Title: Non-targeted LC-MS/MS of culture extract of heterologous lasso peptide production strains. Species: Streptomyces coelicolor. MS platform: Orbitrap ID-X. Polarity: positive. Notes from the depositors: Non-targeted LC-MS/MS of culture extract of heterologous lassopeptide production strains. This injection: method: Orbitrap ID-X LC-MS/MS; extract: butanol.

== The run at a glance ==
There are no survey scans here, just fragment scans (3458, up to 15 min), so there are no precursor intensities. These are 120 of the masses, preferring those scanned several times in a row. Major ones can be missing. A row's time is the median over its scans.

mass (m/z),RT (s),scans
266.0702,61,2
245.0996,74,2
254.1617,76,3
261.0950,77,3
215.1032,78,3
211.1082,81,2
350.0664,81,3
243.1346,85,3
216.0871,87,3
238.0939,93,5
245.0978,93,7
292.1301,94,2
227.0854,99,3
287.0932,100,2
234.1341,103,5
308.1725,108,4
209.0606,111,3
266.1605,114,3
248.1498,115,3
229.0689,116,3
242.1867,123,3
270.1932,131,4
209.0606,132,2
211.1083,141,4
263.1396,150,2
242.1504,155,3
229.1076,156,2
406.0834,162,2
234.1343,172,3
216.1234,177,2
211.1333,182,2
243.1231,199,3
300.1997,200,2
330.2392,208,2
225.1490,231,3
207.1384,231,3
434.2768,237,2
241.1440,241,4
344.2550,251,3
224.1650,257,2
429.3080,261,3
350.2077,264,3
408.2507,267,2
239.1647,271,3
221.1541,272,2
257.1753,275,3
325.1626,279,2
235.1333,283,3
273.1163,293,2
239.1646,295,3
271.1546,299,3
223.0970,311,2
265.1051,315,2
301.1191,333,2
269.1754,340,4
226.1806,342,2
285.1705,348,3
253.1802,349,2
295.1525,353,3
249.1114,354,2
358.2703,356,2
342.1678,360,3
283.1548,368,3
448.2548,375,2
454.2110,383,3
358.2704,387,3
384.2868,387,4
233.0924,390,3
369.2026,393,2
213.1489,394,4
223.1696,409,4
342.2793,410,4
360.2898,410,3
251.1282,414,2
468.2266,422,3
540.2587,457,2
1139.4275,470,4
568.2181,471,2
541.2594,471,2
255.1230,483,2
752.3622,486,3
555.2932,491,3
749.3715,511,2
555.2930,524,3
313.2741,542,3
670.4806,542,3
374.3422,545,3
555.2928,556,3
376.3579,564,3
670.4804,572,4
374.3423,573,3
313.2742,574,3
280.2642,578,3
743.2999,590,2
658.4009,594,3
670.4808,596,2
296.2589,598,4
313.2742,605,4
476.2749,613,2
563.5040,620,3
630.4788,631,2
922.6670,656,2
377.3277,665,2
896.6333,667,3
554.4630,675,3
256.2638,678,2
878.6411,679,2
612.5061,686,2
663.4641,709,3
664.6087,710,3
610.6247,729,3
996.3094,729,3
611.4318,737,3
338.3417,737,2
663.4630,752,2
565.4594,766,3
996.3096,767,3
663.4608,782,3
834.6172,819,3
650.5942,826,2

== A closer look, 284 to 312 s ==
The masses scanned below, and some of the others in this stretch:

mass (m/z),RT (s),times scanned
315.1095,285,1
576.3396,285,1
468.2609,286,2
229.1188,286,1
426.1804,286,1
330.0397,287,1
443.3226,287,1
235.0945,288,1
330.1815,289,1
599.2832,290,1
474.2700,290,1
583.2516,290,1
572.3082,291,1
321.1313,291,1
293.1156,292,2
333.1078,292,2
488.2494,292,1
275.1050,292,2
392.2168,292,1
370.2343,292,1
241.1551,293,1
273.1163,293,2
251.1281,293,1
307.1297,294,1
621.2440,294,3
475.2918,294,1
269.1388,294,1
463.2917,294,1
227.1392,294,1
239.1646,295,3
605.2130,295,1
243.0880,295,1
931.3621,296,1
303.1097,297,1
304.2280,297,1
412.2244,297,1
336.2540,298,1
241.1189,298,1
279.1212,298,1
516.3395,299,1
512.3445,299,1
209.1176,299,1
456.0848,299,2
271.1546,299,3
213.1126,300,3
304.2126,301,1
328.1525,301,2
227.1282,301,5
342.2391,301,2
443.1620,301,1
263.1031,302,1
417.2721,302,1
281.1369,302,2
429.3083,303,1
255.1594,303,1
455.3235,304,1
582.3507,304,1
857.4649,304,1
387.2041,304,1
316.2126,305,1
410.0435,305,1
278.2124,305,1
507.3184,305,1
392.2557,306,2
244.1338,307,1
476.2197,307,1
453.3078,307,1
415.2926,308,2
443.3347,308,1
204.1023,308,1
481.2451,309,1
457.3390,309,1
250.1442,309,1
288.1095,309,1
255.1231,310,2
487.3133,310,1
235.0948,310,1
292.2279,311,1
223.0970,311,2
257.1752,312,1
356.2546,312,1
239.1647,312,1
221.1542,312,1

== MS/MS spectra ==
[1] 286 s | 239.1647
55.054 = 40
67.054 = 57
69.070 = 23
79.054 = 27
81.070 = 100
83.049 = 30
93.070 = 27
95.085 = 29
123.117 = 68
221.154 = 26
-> The ion is C14H23O3+.
Fragment ions:
m/z 221.154 C14H21O2+ (loss of H2O)
m/z 123.117 C9H15+
m/z 95.085 C7H11+
m/z 93.070 C7H9+
m/z 83.049 C5H7O+
m/z 81.070 C6H9+
m/z 79.054 C6H7+
m/z 69.070 C5H9+
m/z 67.054 C5H7+
m/z 55.054 C4H7+

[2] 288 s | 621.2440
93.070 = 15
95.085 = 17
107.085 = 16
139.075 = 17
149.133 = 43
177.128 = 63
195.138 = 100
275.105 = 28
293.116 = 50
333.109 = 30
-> Small ions: 149.133 C11H17+, 107.085 C8H11+, 95.085 C7H11+, 93.070 C7H9+.

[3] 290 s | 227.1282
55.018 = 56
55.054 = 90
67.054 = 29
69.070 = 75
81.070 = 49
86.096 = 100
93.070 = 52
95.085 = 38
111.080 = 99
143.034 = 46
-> Mass differences fit C5H8O4 to 95.085, C6H10O4 to 81.070. Small ions: 143.034 C6H7O4+, 111.080 C7H11O+, 95.085 C7H11+, 93.070 C7H9+, 86.096 C5H12N+, 81.070 C6H9+, 69.070 C5H9+, 67.054 C5H7+, 55.054 C4H7+, 55.018 C3H3O+.

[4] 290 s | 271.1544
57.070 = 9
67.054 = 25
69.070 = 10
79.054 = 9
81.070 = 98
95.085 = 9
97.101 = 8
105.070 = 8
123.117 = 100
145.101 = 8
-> The ion is C14H23O5+. Another ion of the same compound would help confirm this.
Fragment ions:
m/z 145.101 C11H13+
m/z 123.117 C9H15+
m/z 105.070 C8H9+
m/z 97.101 C7H13+
m/z 95.085 C7H11+
m/z 81.070 C6H9+
m/z 79.054 C6H7+
m/z 69.070 C5H9+
m/z 67.054 C5H7+
m/z 57.070 C4H9+

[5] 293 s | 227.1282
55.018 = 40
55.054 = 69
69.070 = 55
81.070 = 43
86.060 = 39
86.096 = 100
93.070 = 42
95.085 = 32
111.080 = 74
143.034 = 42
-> Mass differences fit C5H8O4 to 95.085, C6H10O4 to 81.070. Small ions: 143.034 C6H7O4+, 111.080 C7H11O+, 95.085 C7H11+, 93.070 C7H9+, 86.096 C5H12N+, 81.070 C6H9+, 69.070 C5H9+, 55.054 C4H7+, 55.018 C3H3O+.

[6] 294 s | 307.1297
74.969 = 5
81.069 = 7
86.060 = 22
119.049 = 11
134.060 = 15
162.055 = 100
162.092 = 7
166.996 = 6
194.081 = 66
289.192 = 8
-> Ion formula probably C15H19N2O5+.
Fragment ions:
m/z 194.081 C10H12NO3+
m/z 162.092 C10H12NO+
m/z 162.055 C9H8NO2+
m/z 134.060 C8H8NO+
m/z 119.049 C8H7O+
m/z 86.060 C4H8NO+
m/z 81.069 C6H9+

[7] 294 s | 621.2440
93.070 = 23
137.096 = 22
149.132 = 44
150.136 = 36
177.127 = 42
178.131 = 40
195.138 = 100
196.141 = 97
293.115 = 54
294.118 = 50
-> Small ions: 149.132 C11H17+, 137.096 C9H13O+, 93.070 C7H9+.

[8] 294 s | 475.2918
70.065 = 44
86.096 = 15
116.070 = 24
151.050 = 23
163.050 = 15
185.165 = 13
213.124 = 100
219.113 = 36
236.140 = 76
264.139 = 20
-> Ion formula probably C25H39N4O5+.
Fragment ions:
m/z 236.140 C12H18N3O2+
m/z 219.113 C12H15N2O2+
m/z 213.124 C10H17N2O3+
m/z 185.165 C10H21N2O+
m/z 163.050 C8H7N2O2+
m/z 151.050 C7H7N2O2+
m/z 116.070 C5H10NO2+
m/z 86.096 C5H12N+
m/z 70.065 C4H8N+

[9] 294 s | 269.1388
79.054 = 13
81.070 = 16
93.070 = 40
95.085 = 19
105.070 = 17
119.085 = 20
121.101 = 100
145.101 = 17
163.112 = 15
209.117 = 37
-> The ion is C14H21O5+.
Fragment ions:
m/z 209.117 C12H17O3+ (loss of C2H4O2)
m/z 163.112 C11H15O+
m/z 145.101 C11H13+
m/z 121.101 C9H13+
m/z 119.085 C9H11+
m/z 105.070 C8H9+
m/z 95.085 C7H11+
m/z 93.070 C7H9+
m/z 81.070 C6H9+
m/z 79.054 C6H7+

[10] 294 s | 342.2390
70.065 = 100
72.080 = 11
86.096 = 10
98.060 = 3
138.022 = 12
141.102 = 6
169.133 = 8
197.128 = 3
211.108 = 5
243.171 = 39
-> C17H32N3O4+; most likely C17H31N3O4 as [M+H]+. No structure assigned.
Fragment ions:
m/z 243.171 C12H23N2O3+ (loss of C5H9NO)
m/z 211.108 C10H15N2O3+
m/z 169.133 C9H17N2O+
m/z 141.102 C7H13N2O+
m/z 86.096 C5H12N+
m/z 72.080 C4H10N+
m/z 70.065 C4H8N+

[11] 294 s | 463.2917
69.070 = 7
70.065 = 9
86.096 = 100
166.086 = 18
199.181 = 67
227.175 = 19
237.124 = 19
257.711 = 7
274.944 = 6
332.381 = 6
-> C24H39N4O5+; most likely C24H38N4O5 as [M+H]+. No structure assigned. Class: Polypeptides.
Candidates for C24H38N4O5 [M+H]+, with the chance of each:
CC(C)CC(N)C(=O)NC(CC(C)C)C(=O)NC(C)C(=O)NC(Cc1ccccc1)C(=O)O 18%
CCC(C)C(NC(=O)C(N)CC(C)C)C(=O)NC(C)C(=O)NC(Cc1ccccc1)C(=O)O (in silico) 3%
none of these 79%
Fragment ions:
m/z 237.124 C12H17N2O3+
m/z 227.175 C12H23N2O2+
m/z 199.181 C11H23N2O+
m/z 166.086 C9H12NO2+
m/z 86.096 C5H12N+
m/z 70.065 C4H8N+
m/z 69.070 C5H9+

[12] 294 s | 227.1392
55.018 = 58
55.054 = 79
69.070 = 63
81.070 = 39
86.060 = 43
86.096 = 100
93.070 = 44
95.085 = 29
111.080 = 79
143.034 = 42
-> C11H19N2O3+; most likely C11H18N2O3 as [M+H]+. No structure assigned. Class: Carboxylic acids and derivatives.
Candidates for C11H18N2O3 [M+H]+, with the chance of each:
CC(C)CC1NC(=O)C2C(O)CCN2C1=O 13%
none of these 87%
Fragment ions:
m/z 111.080 C7H11O+
m/z 95.085 C7H11+
m/z 93.070 C7H9+
m/z 86.096 C5H12N+
m/z 86.060 C4H8NO+
m/z 81.070 C6H9+
m/z 69.070 C5H9+
m/z 55.054 C4H7+
m/z 55.018 C3H3O+

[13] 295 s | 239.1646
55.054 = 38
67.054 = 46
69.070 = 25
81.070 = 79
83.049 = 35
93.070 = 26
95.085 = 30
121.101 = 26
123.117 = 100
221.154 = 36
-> The ion is C14H23O3+.
Fragment ions:
m/z 221.154 C14H21O2+ (loss of H2O)
m/z 123.117 C9H15+
m/z 121.101 C9H13+
m/z 95.085 C7H11+
m/z 93.070 C7H9+
m/z 83.049 C5H7O+
m/z 81.070 C6H9+
m/z 69.070 C5H9+
m/z 67.054 C5H7+
m/z 55.054 C4H7+

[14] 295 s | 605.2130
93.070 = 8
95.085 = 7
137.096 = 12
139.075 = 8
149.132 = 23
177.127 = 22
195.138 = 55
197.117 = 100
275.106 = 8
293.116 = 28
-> Candidate ion formulas, none certain: C32H33N2O10+, score 0.13. Small ions: 149.132 C11H17+, 137.096 C9H13O+, 95.085 C7H11+, 93.070 C7H9+.

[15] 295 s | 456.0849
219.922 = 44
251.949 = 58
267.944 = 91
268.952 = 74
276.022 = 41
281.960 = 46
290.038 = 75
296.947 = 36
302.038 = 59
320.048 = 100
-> Mass differences fit C6H12O6 to 276.022.

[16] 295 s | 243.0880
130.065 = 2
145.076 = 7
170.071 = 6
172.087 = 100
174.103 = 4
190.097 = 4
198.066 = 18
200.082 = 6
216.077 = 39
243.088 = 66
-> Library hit: lumichrome; C12H10N4O2; [M+H]+; Cc1cc2nc3nc(O)nc(O)c3nc2cc1C. Class: Organoheterocyclic compounds > Pteridines and derivatives.
Fragment ions:
m/z 243.088 precursor
m/z 216.077 C11H10N3O2+ (loss of HCN)
m/z 200.082 C11H10N3O+ (loss of HNCO)
m/z 198.066 C11H8N3O+ (loss of CH3NO)
m/z 172.087 C10H10N3+ (loss of C2HNO2)
m/z 170.071 C10H8N3+ (loss of C2H3NO2)
m/z 145.076 C9H9N2+ (loss of C3H2N2O2)
m/z 130.065 C9H8N+

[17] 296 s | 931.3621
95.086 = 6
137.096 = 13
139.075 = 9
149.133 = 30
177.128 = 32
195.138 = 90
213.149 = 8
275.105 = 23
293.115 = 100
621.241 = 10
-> Small ions: 149.133 C11H17+, 137.096 C9H13O+, 95.086 C7H11+.

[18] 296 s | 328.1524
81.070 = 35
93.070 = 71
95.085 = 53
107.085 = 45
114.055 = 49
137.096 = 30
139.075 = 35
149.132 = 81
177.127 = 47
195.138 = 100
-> Ion formula probably C12H27NO7P+.
Fragment ions:
m/z 177.127 C12H17O+
m/z 149.132 C11H17+
m/z 139.075 C8H11O2+
m/z 137.096 C9H13O+
m/z 107.085 C8H11+
m/z 95.085 C7H11+
m/z 93.070 C7H9+
m/z 81.070 C6H9+

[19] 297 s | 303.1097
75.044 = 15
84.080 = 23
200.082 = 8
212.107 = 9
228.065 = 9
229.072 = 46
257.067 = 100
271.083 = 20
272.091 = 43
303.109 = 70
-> Candidate ion formulas, none certain: C14H15N4O4+, score 0.29. Mass differences fit CH4O to 271.083, C2H6O to 257.067. Small ions: 84.080 C5H10N+, 75.044 C3H7O2+.

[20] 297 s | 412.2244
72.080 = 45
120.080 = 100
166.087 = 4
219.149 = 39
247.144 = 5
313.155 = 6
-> C23H30N3O4+; most likely C23H29N3O4 as [M+H]+. No structure assigned.
Fragment ions:
m/z 313.155 C18H21N2O3+ (loss of C5H9NO)
m/z 247.144 C14H19N2O2+
m/z 219.149 C13H19N2O+
m/z 166.087 C9H12NO2+
m/z 120.080 C8H10N+
m/z 72.080 C4H10N+

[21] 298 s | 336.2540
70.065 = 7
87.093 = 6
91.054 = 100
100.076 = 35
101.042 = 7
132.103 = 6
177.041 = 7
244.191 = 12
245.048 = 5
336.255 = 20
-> The ion is C20H34NO3+.
Fragment ions:
m/z 336.255 precursor
m/z 244.191 C13H26NO3+ (loss of C7H8)
m/z 132.103 C6H14NO2+
m/z 100.076 C5H10NO+
m/z 91.054 C7H7+
m/z 70.065 C4H8N+

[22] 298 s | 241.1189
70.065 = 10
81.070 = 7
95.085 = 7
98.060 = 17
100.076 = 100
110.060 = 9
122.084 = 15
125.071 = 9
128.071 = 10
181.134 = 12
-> C11H17N2O4+; most likely C11H16N2O4 as [M+H]+. No structure assigned. Class: Carboxylic acids and derivatives.
Fragment ions:
m/z 128.071 C6H10NO2+
m/z 125.071 C6H9N2O+
m/z 122.084 C7H10N2+•
m/z 110.060 C6H8NO+
m/z 100.076 C5H10NO+
m/z 98.060 C5H8NO+
m/z 95.085 C7H11+
m/z 81.070 C6H9+
m/z 70.065 C4H8N+

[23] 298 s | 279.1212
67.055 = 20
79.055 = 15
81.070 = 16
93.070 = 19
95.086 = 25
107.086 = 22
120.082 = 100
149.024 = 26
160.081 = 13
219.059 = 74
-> Small ions: 95.086 C7H11+, 93.070 C7H9+, 81.070 C6H9+, 79.055 C6H7+, 67.055 C5H7+.

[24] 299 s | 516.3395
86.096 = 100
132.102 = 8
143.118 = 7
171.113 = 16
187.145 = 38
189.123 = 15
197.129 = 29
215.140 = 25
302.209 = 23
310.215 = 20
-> Ion formula probably C24H46N5O7+.
Candidates for C24H45N5O7 [M+H]+, with the chance of each:
CCC(C)C(NC(=O)C(N)C(C)O)C(=O)NC(C(=O)NCC(=O)NC(CC(C)C)C(=O)O)C(C)CC (in silico) 9%
CCC(C)C(N)C(=O)NC(CC(C)C)C(=O)NC(C(=O)NC(C)C(=O)NC(C(=O)O)C(C)C)C(C)O 4%
none of these 87%
Fragment ions:
m/z 310.215 C18H30O4+•
m/z 215.140 C10H19N2O3+
m/z 197.129 C10H17N2O2+
m/z 189.123 C8H17N2O3+
m/z 187.145 C9H19N2O2+
m/z 171.113 C8H15N2O2+
m/z 143.118 C7H15N2O+
m/z 132.102 C6H14NO2+
m/z 86.096 C5H12N+

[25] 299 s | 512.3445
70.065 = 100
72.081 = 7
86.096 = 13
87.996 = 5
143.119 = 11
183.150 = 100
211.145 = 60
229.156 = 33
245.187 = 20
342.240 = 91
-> C25H46N5O6+; most likely C25H45N5O6 as [M+H]+. No structure assigned. Class: Polypeptides.
Fragment ions:
m/z 245.187 C12H25N2O3+
m/z 211.145 C11H19N2O2+
m/z 183.150 C10H19N2O+
m/z 143.119 C7H15N2O+
m/z 86.096 C5H12N+
m/z 72.081 C4H10N+
m/z 70.065 C4H8N+

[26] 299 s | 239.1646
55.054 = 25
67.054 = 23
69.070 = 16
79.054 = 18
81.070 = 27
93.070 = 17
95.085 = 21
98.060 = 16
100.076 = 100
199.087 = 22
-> Small ions: 95.085 C7H11+, 93.070 C7H9+, 81.070 C6H9+, 79.054 C6H7+, 69.070 C5H9+, 67.054 C5H7+, 55.054 C4H7+.

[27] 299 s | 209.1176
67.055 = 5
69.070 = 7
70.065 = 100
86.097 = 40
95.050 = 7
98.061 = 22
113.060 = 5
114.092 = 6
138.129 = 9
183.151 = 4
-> Small ions: 95.050 C6H7O+, 86.097 C5H12N+, 70.065 C4H8N+, 69.070 C5H9+, 67.055 C5H7+.

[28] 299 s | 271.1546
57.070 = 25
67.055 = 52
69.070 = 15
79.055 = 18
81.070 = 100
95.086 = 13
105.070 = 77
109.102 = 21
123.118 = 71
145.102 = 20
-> Mass differences fit C6H10O5 to 109.102. Small ions: 105.070 C8H9+, 95.086 C7H11+, 81.070 C6H9+, 79.055 C6H7+, 69.070 C5H9+, 67.055 C5H7+, 57.070 C4H9+.

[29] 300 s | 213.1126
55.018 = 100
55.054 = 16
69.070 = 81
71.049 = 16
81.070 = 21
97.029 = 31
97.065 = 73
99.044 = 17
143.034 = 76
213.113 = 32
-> The ion is C11H17O4+.
Fragment ions:
m/z 213.113 precursor
m/z 143.034 C6H7O4+ (loss of C5H10)
m/z 99.044 C5H7O2+
m/z 97.065 C6H9O+
m/z 97.029 C5H5O2+
m/z 81.070 C6H9+
m/z 71.049 C4H7O+
m/z 69.070 C5H9+
m/z 55.054 C4H7+
m/z 55.018 C3H3O+

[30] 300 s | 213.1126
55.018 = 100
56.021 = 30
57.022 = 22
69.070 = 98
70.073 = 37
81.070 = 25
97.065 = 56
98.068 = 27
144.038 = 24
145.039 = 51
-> C11H17O4+; most likely C11H16O4 as [M+H]+. No structure assigned.
Fragment ions:
m/z 97.065 C6H9O+
m/z 81.070 C6H9+
m/z 69.070 C5H9+
m/z 55.018 C3H3O+

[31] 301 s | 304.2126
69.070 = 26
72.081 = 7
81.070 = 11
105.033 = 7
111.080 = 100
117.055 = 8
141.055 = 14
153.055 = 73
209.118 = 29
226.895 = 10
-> Ion formula probably C15H30NO5+.
Fragment ions:
m/z 209.118 C12H17O3+
m/z 153.055 C8H9O3+
m/z 141.055 C7H9O3+
m/z 117.055 C5H9O3+
m/z 111.080 C7H11O+
m/z 105.033 C7H5O+
m/z 81.070 C6H9+
m/z 72.081 C4H10N+
m/z 69.070 C5H9+

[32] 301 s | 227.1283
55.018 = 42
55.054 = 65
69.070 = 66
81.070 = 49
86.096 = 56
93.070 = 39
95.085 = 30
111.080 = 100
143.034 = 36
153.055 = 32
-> Mass differences fit C5H8O4 to 95.085, C6H10O4 to 81.070. Small ions: 153.055 C8H9O3+, 143.034 C6H7O4+, 111.080 C7H11O+, 95.085 C7H11+, 93.070 C7H9+, 86.096 C5H12N+, 81.070 C6H9+, 69.070 C5H9+, 55.054 C4H7+, 55.018 C3H3O+.

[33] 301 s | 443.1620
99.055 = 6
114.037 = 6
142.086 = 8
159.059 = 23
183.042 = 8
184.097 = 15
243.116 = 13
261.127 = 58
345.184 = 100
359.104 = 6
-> C16H32N2O8PS+; most likely C16H31N2O8PS as [M+H]+. No structure assigned. Class: Carboxylic acids and derivatives.
Fragment ions:
m/z 359.104 C11H24N2O7PS+ (loss of C5H8O)
m/z 345.184 C16H29N2O4S+ (loss of H3PO4)
m/z 261.127 C11H21N2O3S+
m/z 243.116 C11H19N2O2S+
m/z 184.097 C9H14NO3+
m/z 183.042 C5H12O5P+
m/z 159.059 C6H11N2OS+
m/z 142.086 C7H12NO2+
m/z 114.037 C5H8NS+
m/z 99.055 C4H7N2O+

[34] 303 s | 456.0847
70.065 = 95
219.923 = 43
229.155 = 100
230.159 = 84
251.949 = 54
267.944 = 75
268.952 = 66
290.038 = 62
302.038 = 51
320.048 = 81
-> Small ions: 70.065 C4H8N+.

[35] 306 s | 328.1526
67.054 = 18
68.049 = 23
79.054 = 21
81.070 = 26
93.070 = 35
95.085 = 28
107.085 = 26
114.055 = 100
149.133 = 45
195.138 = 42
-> Ion formula probably C12H27NO7P+.
Fragment ions:
m/z 149.133 C11H17+
m/z 107.085 C8H11+
m/z 95.085 C7H11+
m/z 93.070 C7H9+
m/z 81.070 C6H9+
m/z 79.054 C6H7+
m/z 67.054 C5H7+

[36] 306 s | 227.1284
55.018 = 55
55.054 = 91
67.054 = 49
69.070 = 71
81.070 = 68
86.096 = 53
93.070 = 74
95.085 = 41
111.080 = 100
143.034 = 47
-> Mass differences fit C5H8O4 to 95.085, C6H10O4 to 81.070. Small ions: 143.034 C6H7O4+, 111.080 C7H11O+, 95.085 C7H11+, 93.070 C7H9+, 86.096 C5H12N+, 81.070 C6H9+, 69.070 C5H9+, 67.054 C5H7+, 55.054 C4H7+, 55.018 C3H3O+.

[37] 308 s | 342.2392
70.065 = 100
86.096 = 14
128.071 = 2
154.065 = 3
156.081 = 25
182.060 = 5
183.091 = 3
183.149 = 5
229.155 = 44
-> Neutral formula C17H31N3O4 ([M+H]+); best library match diprotin A, SMILES CCC(C)C(N)C(=O)N1CCCC1C(=O)NC(C(=O)O)C(C)CC. Regioisomers cannot be ruled out by MS2. Belongs to Organic acids and derivatives / Carboxylic acids and derivatives.
Fragment ions:
m/z 229.155 C11H21N2O3+
m/z 183.149 C10H19N2O+
m/z 86.096 C5H12N+
m/z 70.065 C4H8N+

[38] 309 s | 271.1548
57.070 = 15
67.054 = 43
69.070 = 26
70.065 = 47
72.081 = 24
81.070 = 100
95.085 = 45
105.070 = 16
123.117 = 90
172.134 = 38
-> Small ions: 123.117 C9H15+, 105.070 C8H9+, 95.085 C7H11+, 81.070 C6H9+, 72.081 C4H10N+, 70.065 C4H8N+, 69.070 C5H9+, 67.054 C5H7+, 57.070 C4H9+.

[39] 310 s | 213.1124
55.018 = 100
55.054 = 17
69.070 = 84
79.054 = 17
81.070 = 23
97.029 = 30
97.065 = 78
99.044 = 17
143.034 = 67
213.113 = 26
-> The ion is C11H17O4+.
Fragment ions:
m/z 213.113 precursor
m/z 143.034 C6H7O4+ (loss of C5H10)
m/z 99.044 C5H7O2+
m/z 97.065 C6H9O+
m/z 97.029 C5H5O2+
m/z 81.070 C6H9+
m/z 79.054 C6H7+
m/z 69.070 C5H9+
m/z 55.054 C4H7+
m/z 55.018 C3H3O+

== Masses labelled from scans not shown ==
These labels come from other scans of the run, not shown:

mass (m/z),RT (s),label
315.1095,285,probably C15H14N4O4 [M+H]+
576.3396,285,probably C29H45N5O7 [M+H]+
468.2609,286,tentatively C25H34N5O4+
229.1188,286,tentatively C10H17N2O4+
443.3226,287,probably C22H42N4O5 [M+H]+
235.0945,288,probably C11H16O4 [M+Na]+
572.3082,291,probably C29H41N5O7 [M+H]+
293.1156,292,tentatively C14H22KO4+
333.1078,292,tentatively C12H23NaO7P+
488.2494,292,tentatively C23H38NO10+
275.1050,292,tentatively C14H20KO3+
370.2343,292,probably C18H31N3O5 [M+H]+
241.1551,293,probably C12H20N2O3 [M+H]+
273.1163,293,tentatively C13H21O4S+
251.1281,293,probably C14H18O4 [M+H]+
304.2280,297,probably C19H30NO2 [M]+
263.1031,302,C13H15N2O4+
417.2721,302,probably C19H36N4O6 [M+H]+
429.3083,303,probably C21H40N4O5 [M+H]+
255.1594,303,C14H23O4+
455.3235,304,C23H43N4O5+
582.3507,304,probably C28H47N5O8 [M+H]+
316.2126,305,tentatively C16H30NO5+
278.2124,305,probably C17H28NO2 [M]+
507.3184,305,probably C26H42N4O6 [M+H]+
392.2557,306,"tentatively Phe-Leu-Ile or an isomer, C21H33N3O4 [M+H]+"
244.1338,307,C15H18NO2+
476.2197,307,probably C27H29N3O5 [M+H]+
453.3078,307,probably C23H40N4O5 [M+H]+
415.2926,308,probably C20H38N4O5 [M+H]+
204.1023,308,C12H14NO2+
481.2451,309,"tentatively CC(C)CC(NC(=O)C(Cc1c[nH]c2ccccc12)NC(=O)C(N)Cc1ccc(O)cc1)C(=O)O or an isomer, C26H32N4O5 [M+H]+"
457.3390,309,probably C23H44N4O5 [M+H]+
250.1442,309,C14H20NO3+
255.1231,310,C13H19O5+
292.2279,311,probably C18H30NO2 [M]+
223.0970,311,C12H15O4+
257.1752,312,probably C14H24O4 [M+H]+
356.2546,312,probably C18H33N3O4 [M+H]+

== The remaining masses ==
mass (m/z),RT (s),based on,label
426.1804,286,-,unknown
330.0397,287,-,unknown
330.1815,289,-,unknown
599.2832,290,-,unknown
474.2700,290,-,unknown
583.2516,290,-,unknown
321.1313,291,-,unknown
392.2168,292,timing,probably [M+Na]+ of the molecule that gives 370.2343 (C18H31N3O5)
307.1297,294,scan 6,tentatively C15H19N2O5+
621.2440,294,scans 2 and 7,unknown
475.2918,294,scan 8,tentatively C25H39N4O5+
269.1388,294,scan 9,C14H21O5+
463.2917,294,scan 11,probably C24H38N4O5 [M+H]+
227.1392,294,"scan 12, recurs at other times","probably C11H18N2O3 [M+H]+ (perhaps background, or a peak's tail)"
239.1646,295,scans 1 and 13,C14H23O3+
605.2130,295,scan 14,unknown
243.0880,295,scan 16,"putatively lumichrome, C12H10N4O2 [M+H]+"
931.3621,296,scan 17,unknown
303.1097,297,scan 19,unknown
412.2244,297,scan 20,probably C23H29N3O4 [M+H]+
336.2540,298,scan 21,C20H34NO3+
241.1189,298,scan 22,probably C11H16N2O4 [M+H]+
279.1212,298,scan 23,unknown
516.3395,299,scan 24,tentatively C24H46N5O7+
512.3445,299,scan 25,probably C25H45N5O6 [M+H]+
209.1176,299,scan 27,unknown
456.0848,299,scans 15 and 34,unknown
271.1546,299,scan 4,probably C14H23O5+
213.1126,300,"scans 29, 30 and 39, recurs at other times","probably C11H16O4 [M+H]+ (perhaps background, or a peak's tail)"
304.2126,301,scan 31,tentatively C15H30NO5+
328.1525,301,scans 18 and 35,tentatively C12H27NO7P+
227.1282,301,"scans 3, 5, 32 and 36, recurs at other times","unknown (perhaps background, or a peak's tail)"
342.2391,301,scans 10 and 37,"putatively diprotin A or an isomer, C17H31N3O4 [M+H]+"
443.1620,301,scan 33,probably C16H31N2O8PS [M+H]+
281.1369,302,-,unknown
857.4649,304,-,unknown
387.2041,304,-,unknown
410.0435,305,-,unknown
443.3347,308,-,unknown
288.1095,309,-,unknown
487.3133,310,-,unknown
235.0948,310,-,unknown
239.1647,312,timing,probably [M+H-H2O]+ of the molecule that gives 257.1752 (C14H24O4)
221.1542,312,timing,probably [M+H-2H2O]+ of the molecule that gives 257.1752 (C14H24O4)

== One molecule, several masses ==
- At 292 s, 2 masses probably come from one molecule, C18H31N3O5: 370.2343 [M+H]+ and 392.2168 [M+Na]+.
- At 312 s, 3 masses probably come from one molecule, C14H24O4: 257.1752 [M+H]+, 239.1647 [M+H-H2O]+ and 221.1542 [M+H-2H2O]+.